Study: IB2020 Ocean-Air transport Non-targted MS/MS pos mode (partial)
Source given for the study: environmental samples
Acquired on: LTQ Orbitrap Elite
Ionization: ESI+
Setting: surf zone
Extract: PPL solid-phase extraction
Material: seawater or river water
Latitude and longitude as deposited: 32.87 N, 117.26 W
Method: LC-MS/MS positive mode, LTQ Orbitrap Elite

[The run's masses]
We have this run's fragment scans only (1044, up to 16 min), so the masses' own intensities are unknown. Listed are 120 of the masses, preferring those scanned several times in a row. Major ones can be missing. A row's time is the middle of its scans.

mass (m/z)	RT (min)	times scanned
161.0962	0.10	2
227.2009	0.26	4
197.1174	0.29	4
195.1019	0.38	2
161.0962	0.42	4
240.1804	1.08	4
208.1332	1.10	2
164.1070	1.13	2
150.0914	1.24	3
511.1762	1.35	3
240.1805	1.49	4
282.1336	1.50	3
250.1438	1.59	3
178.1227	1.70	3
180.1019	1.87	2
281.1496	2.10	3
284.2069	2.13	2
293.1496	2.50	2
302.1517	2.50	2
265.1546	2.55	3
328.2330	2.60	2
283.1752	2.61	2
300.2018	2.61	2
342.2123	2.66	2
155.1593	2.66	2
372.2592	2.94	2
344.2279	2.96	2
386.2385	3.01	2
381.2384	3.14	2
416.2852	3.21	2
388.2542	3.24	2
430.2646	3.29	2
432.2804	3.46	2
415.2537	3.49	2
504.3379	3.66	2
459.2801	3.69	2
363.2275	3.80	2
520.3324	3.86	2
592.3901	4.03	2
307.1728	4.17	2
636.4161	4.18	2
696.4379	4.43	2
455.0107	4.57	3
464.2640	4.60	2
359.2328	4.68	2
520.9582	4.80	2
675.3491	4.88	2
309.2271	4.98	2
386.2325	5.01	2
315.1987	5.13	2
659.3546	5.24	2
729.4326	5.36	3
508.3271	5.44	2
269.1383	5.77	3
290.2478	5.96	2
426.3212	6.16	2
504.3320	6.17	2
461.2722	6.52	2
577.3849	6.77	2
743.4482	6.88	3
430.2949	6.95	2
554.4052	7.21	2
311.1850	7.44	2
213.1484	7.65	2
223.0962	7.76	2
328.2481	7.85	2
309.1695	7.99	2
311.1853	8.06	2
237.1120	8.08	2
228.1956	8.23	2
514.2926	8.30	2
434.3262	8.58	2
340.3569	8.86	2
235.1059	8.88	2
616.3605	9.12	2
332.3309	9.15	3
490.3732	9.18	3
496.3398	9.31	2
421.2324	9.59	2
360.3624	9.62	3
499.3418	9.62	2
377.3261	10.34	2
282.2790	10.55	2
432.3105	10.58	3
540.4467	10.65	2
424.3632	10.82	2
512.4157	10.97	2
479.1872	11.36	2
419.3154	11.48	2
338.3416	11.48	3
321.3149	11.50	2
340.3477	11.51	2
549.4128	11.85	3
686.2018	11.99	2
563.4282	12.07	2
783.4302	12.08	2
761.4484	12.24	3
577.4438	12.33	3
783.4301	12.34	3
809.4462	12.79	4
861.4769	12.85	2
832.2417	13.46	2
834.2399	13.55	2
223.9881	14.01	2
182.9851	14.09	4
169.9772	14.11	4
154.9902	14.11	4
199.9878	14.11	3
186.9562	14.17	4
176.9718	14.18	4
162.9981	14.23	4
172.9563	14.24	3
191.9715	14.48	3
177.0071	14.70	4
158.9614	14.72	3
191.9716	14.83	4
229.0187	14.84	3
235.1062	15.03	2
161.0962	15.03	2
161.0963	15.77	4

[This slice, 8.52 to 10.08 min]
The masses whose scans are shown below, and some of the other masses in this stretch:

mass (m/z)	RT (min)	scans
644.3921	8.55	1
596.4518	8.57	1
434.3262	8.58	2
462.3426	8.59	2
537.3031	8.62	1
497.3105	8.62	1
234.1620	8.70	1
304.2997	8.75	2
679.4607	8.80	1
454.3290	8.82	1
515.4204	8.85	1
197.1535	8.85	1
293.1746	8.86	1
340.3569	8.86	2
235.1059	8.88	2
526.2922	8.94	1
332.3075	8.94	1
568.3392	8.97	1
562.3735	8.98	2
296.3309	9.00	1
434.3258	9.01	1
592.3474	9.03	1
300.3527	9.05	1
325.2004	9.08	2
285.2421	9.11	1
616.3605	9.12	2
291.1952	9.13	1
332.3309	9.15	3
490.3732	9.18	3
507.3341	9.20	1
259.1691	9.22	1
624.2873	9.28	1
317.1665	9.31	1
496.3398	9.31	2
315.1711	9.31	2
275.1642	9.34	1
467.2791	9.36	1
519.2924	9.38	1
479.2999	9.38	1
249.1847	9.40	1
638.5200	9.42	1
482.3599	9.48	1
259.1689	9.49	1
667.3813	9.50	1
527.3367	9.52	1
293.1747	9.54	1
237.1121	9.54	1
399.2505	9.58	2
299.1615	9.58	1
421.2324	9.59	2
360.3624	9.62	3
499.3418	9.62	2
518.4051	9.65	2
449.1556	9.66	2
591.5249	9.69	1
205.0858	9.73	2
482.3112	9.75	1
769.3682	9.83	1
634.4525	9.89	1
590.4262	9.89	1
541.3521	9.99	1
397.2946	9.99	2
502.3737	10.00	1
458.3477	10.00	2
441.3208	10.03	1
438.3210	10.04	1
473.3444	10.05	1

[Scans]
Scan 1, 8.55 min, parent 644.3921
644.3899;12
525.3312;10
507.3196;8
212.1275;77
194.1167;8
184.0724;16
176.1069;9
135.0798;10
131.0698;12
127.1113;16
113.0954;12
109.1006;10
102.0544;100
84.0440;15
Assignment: By mass alone: 135.0798 C9H11O+, 131.0698 C6H11O3+, 127.1113 C8H15O+, 113.0954 C7H13O+, 109.1006 C8H13+, 102.0544 C4H8NO2+, 84.0440 C4H6NO+.

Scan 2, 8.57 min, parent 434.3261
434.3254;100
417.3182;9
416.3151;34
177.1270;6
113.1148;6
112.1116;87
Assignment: Composition C26H44NO4+; not identified further. Class: Steroids and steroid derivatives.
Peak formulas, by exact mass: 112.1116 C7H14N+ | 177.1270 C12H17O+ | 416.3151 C26H42NO3+ (H2O lost) | 434.3254 precursor

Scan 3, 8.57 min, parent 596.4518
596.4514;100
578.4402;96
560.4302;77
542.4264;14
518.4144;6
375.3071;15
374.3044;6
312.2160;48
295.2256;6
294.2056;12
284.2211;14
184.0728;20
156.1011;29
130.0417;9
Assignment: Composition C34H62NO7+; not identified further.
Peak formulas, by exact mass: 156.1011 C8H14NO2+ | 284.2211 C16H30NO3+ | 294.2056 C17H28NO3+ | 295.2256 C18H31O3+ | 312.2160 C17H30NO4+ | 374.3044 C24H40NO2+ | 560.4302 C34H58NO5+ (2 H2O lost) | 578.4402 C34H60NO6+ (H2O lost) | 596.4514 precursor

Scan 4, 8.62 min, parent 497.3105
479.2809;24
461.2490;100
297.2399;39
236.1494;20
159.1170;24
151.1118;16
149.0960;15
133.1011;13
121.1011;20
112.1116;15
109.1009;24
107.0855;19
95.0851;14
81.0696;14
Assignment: Tentative composition C27H45O8+.
Peak formulas, by exact mass: 81.0696 C6H9+ | 95.0851 C7H11+ | 107.0855 C8H11+ | 109.1009 C8H13+ | 121.1011 C9H13+ | 133.1011 C10H13+ | 149.0960 C10H13O+ | 151.1118 C10H15O+ | 159.1170 C12H15+

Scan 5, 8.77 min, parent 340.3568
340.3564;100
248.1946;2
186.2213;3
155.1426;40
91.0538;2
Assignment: Composition C22H46NO+; not identified further.
Peak formulas, by exact mass: 155.1426 C10H19O+ | 186.2213 C12H28N+ | 340.3564 precursor

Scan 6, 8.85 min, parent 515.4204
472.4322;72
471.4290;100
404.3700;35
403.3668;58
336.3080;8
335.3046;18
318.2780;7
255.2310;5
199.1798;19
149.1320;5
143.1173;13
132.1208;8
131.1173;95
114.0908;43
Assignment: C32H55N2O3+; most likely C32H54N2O3 as [M+H]+. No structure assigned.
Peak formulas, by exact mass: 114.0908 C6H12NO+ | 131.1173 C6H15N2O+ | 143.1173 C7H15N2O+ | 149.1320 C11H17+ | 199.1798 C11H23N2O+ | 255.2310 C16H31O2+ | 318.2780 C21H36NO+ | 335.3046 C21H39N2O+ | 403.3668 C26H47N2O+ | 471.4290 C31H55N2O+ (CO2 lost)

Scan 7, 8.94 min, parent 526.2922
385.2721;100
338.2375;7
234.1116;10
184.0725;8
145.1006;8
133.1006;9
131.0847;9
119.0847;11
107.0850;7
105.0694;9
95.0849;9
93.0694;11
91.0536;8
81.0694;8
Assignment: Composition C27H45NO7P+; not identified further.
Peak formulas, by exact mass: 81.0694 C6H9+ | 91.0536 C7H7+ | 93.0694 C7H9+ | 95.0849 C7H11+ | 105.0694 C8H9+ | 107.0850 C8H11+ | 119.0847 C9H11+ | 131.0847 C10H11+ | 133.1006 C10H13+ | 145.1006 C11H13+ | 184.0725 C5H15NO4P+ | 234.1116 C13H16NO3+ | 385.2721 C25H37O3+

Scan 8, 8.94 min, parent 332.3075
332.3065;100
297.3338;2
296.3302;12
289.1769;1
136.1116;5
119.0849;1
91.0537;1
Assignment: Composition C20H43ClN+; not identified further.
Peak formulas, by exact mass: 296.3302 C20H42N+ (HCl lost) | 332.3065 precursor

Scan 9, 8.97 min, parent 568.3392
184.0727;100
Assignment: Lipid: LPC 22:6 (C30H50NO7P, [M+H]+). Double-bond position and branching are not determined.
Peak formulas, by exact mass: 184.0727 C5H15NO4P+

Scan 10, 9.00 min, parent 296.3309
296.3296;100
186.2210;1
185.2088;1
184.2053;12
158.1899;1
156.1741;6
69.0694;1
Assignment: Composition C20H42N+; not identified further.
Peak formulas, by exact mass: 69.0694 C5H9+ | 156.1741 C10H22N+ | 158.1899 C10H24N+ | 184.2053 C12H26N+ | 186.2210 C12H28N+ | 296.3296 precursor

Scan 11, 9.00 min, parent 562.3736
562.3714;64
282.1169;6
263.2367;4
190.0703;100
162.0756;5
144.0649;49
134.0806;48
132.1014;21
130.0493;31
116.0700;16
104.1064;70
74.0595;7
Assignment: Tentatively LDGCC 22:6, CCC=CCC=CCC=CCC=CCC=CCC=CCCC(=O)OCC(O)COC(OCC[N+](C)(C)C)C(=O)[O-] or a related isomer (C32H51NO7, [M+H]+). A better scan would help confirm this.
Peak formulas, by exact mass: 74.0595 C3H8NO+ | 104.1064 C5H14NO+ | 116.0700 C5H10NO2+ | 130.0493 C5H8NO3+ | 132.1014 C6H14NO2+ | 134.0806 C5H12NO3+ | 144.0649 C6H10NO3+ | 162.0756 C6H12NO4+ | 190.0703 C7H12NO5+ | 263.2367 C18H31O+ | 562.3714 precursor

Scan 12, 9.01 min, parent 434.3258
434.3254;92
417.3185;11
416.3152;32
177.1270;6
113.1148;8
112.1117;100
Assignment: Composition C26H44NO4+; not identified further.
Peak formulas, by exact mass: 112.1117 C7H14N+ | 177.1270 C12H17O+ | 416.3152 C26H42NO3+ (H2O lost) | 434.3254 precursor

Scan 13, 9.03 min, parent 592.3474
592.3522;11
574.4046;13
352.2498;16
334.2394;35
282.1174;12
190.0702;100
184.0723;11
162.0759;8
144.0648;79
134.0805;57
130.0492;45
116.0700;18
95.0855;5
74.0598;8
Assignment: By mass alone: 162.0759 C6H12NO4+, 144.0648 C6H10NO3+, 134.0805 C5H12NO3+, 130.0492 C5H8NO3+, 116.0700 C5H10NO2+, 95.0855 C7H11+, 74.0598 C3H8NO+.

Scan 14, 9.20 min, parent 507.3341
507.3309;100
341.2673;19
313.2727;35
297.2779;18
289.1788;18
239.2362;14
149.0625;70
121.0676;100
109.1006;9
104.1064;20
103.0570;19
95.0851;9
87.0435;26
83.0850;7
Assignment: By mass alone: 109.1006 C8H13+, 104.1064 C5H14NO+, 95.0851 C7H11+, 87.0435 C4H7O2+, 83.0850 C6H11+.

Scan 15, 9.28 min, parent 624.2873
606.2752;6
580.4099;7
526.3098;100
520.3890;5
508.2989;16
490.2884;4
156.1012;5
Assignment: Precursor ion composition C36H44ClFNO5+; no structure assigned.
Peak formulas, by exact mass: 156.1012 C8H14NO2+ | 490.2884 C35H37FN+ | 508.2989 C35H39FNO+ | 526.3098 C35H41FNO2+ (CH3ClO3 lost) | 606.2752 C36H42ClFNO4+ (H2O lost)

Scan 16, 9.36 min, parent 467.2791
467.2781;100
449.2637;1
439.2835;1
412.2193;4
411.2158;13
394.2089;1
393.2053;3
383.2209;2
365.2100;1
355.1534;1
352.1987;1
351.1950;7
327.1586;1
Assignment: Composition C29H39O5+; not identified further.
Peak formulas, by exact mass: 327.1586 C20H23O4+ | 351.1950 C23H27O3+ | 355.1534 C21H23O5+ | 365.2100 C24H29O3+ | 383.2209 C24H31O4+ (C5H8O lost) | 393.2053 C25H29O4+ (C4H10O lost) | 411.2158 C25H31O5+ (C4H8 lost) | 439.2835 C28H39O4+ (CO lost) | 467.2781 precursor

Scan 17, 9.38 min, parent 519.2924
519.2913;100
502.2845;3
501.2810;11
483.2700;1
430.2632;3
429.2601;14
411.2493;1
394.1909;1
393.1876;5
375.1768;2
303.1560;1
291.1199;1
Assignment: C27H44NaO8+; most likely C27H44O8 as [M+Na]+. No structure assigned.
Peak formulas, by exact mass: 291.1199 C14H20NaO5+ | 303.1560 C16H24NaO4+ | 375.1768 C19H28NaO6+ | 393.1876 C19H30NaO7+ | 411.2493 C24H36NaO4+ | 429.2601 C24H38NaO5+ (C3H6O3 lost) | 501.2810 C27H42NaO7+ (H2O lost) | 519.2913 precursor

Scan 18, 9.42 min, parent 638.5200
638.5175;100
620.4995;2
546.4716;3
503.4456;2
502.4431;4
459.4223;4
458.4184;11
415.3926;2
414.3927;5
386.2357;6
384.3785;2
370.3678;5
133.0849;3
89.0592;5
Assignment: By mass alone: 133.0849 C6H13O3+, 89.0592 C4H9O2+.

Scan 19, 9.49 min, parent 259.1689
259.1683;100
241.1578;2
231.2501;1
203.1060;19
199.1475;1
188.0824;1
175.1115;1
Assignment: Composition C17H23O2+; not identified further.
Peak formulas, by exact mass: 175.1115 C12H15O+ (C5H8O lost) | 199.1475 C15H19+ (C2H4O2 lost) | 203.1060 C13H15O2+ (C4H8 lost) | 241.1578 C17H21O+ (H2O lost) | 259.1683 precursor

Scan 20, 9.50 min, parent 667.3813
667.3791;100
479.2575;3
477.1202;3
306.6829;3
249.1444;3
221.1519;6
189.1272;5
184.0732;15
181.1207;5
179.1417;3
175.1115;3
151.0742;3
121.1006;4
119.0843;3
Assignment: By mass alone: 121.1006 C9H13+.

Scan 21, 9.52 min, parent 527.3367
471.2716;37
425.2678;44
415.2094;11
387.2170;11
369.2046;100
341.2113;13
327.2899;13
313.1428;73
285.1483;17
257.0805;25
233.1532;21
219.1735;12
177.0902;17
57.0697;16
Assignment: Mass differences fit C4H8 to 471.2716. By mass alone: 57.0697 C4H9+.

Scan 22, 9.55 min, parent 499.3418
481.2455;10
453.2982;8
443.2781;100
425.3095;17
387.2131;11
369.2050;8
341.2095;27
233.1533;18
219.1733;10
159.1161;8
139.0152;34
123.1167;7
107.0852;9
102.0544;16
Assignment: Tentative composition C31H47O5+.
Peak formulas, by exact mass: 107.0852 C8H11+ | 123.1167 C9H15+ | 159.1161 C12H15+ | 219.1733 C15H23O+ | 233.1533 C15H21O2+ | 341.2095 C22H29O3+ | 369.2050 C23H29O4+ | 443.2781 C27H39O5+ (C4H8 lost) | 453.2982 C29H41O4+ (C2H6O lost)

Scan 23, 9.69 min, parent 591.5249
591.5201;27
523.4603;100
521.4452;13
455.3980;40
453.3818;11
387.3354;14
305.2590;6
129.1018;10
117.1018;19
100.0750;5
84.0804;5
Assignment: Mass differences fit C5H8 to 523.4603. Tentative formulas, best first: C40H67N2O+ 0.65. Top candidate: [M+H]+ of C40H66N2O. If C40H67N2O+: peaks explained: 523.4603 C35H59N2O+, 521.4452 C35H57N2O+, 455.3980 C30H51N2O+, 453.3818 C30H49N2O+, 387.3354 C25H43N2O+, 129.1018 C6H13N2O+, 117.1018 C5H13N2O+, 100.0750 C5H10NO+, 84.0804 C5H10N+.

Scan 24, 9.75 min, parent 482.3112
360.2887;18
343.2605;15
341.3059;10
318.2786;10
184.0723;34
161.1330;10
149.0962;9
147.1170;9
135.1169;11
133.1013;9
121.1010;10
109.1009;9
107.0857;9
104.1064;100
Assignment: By mass alone: 121.1010 C9H13+, 109.1009 C8H13+, 104.1064 C5H14NO+.

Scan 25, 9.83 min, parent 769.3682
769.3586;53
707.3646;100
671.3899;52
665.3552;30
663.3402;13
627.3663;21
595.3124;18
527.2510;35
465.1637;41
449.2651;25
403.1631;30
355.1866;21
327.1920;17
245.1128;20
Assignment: Mass differences fit H3PO4 to 671.3899.

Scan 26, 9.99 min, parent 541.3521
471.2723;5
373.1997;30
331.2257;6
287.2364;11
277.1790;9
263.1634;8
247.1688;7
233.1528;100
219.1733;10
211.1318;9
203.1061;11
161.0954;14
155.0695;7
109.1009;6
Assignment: The ion is best explained as C33H49O6+.
Peak formulas, by exact mass: 109.1009 C8H13+ | 155.0695 C8H11O3+ | 161.0954 C11H13O+ | 203.1061 C13H15O2+ | 211.1318 C12H19O3+ | 219.1733 C15H23O+ | 233.1528 C15H21O2+ | 247.1688 C16H23O2+ | 263.1634 C16H23O3+ | 277.1790 C17H25O3+ | 287.2364 C20H31O+ | 331.2257 C21H31O3+ | 373.1997 C22H29O5+ | 471.2723 C28H39O6+ (C5H10 lost)

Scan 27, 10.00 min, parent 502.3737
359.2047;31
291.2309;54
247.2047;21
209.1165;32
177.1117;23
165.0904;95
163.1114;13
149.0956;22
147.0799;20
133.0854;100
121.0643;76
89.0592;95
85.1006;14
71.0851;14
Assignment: Composition C27H52NO7+; not identified further.
Peak formulas, by exact mass: 71.0851 C5H11+ | 85.1006 C6H13+ | 121.0643 C8H9O+ | 147.0799 C10H11O+ | 149.0956 C10H13O+ | 163.1114 C11H15O+ | 165.0904 C10H13O2+ | 209.1165 C12H17O3+ | 247.2047 C17H27O+ | 359.2047 C18H31O7+

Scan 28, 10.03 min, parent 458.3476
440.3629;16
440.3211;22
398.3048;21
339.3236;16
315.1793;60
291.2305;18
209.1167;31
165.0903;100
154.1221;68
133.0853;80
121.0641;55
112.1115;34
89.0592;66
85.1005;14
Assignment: Composition C25H48NO6+; not identified further.
Peak formulas, by exact mass: 85.1005 C6H13+ | 121.0641 C8H9O+ | 154.1221 C9H16NO+ | 165.0903 C10H13O2+ | 209.1167 C12H17O3+ | 315.1793 C16H27O6+ | 339.3236 C22H43O2+

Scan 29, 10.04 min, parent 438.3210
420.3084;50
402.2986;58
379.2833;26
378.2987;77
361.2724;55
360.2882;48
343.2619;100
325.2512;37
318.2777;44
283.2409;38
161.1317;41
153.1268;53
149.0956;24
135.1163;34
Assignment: Composition C25H44NO5+; not identified further.
Peak formulas, by exact mass: 135.1163 C10H15+ | 149.0956 C10H13O+ | 153.1268 C10H17O+ | 161.1317 C12H17+ | 318.2777 C21H36NO+ | 325.2512 C23H33O+ | 343.2619 C23H35O2+ | 360.2882 C23H38NO2+ (C2H6O3 lost) | 361.2724 C23H37O3+ (C2H7NO2 lost) | 378.2987 C23H40NO3+ (C2H4O2 lost) | 379.2833 C23H39O4+ (C2H5NO lost) | 402.2986 C25H40NO3+ (2 H2O lost) | 420.3084 C25H42NO4+ (H2O lost)

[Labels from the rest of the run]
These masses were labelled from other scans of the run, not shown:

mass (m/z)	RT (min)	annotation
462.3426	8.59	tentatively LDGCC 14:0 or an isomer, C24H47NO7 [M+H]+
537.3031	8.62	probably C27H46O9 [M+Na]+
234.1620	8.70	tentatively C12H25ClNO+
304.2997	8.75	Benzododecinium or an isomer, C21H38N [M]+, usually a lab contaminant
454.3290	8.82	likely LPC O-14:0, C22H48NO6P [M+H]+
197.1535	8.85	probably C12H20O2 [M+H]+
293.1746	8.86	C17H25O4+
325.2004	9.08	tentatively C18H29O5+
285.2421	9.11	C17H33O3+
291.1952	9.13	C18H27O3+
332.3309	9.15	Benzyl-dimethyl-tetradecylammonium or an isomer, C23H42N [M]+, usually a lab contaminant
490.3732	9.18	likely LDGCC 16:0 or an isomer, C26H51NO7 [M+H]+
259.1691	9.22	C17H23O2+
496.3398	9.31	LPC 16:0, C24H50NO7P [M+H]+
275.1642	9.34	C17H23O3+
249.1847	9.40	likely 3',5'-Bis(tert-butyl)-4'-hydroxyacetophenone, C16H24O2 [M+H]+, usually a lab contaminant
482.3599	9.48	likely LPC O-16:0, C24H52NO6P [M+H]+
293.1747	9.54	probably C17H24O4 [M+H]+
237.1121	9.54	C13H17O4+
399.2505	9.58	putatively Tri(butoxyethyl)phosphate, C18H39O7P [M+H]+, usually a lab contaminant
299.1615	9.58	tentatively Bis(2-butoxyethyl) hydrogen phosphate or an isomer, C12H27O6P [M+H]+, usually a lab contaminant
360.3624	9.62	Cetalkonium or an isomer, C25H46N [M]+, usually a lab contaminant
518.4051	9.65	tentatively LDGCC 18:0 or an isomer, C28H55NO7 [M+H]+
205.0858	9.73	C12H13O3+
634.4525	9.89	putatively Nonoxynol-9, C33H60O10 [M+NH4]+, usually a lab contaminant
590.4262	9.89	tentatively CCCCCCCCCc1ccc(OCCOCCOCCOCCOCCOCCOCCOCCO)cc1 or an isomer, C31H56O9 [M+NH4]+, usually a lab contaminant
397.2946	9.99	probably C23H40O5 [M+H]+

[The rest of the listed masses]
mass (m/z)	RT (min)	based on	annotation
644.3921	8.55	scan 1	unassigned
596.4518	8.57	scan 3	C34H62NO7+
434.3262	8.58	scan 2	C26H44NO4+
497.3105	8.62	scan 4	tentatively C27H45O8+
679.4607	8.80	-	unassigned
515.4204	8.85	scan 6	probably C32H54N2O3 [M+H]+
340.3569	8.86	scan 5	C22H46NO+
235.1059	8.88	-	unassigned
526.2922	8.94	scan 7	C27H45NO7P+
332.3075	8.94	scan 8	C20H43ClN+
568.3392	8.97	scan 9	LPC 22:6, C30H50NO7P [M+H]+
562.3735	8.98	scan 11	tentatively LDGCC 22:6 or an isomer, C32H51NO7 [M+H]+
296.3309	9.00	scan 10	C20H42N+
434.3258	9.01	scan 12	C26H44NO4+
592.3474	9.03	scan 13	unassigned
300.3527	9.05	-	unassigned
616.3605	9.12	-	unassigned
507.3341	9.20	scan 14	unassigned
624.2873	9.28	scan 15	C36H44ClFNO5+
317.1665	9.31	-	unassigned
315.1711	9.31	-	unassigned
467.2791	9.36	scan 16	C29H39O5+
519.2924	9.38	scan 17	probably C27H44O8 [M+Na]+
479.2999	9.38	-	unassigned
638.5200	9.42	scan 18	unassigned
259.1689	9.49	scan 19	C17H23O2+
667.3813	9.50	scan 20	unassigned
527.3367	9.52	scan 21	unassigned
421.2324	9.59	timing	probably [M+Na]+ of the molecule that gives 399.2505 (putatively Tri(butoxyethyl)phosphate), usually a lab contaminant
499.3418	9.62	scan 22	tentatively C31H47O5+
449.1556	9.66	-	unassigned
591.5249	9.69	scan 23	unassigned
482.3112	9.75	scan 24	unassigned
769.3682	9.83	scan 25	unassigned
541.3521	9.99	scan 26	C33H49O6+
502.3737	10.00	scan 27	C27H52NO7+
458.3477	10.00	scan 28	C25H48NO6+
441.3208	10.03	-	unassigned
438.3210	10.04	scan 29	C25H44NO5+
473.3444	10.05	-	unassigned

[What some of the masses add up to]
- At 9.58 min, 2 masses probably come from one molecule, putatively Tri(butoxyethyl)phosphate (C18H39O7P), usually a lab contaminant: 399.2505 [M+H]+ and 421.2324 [M+Na]+.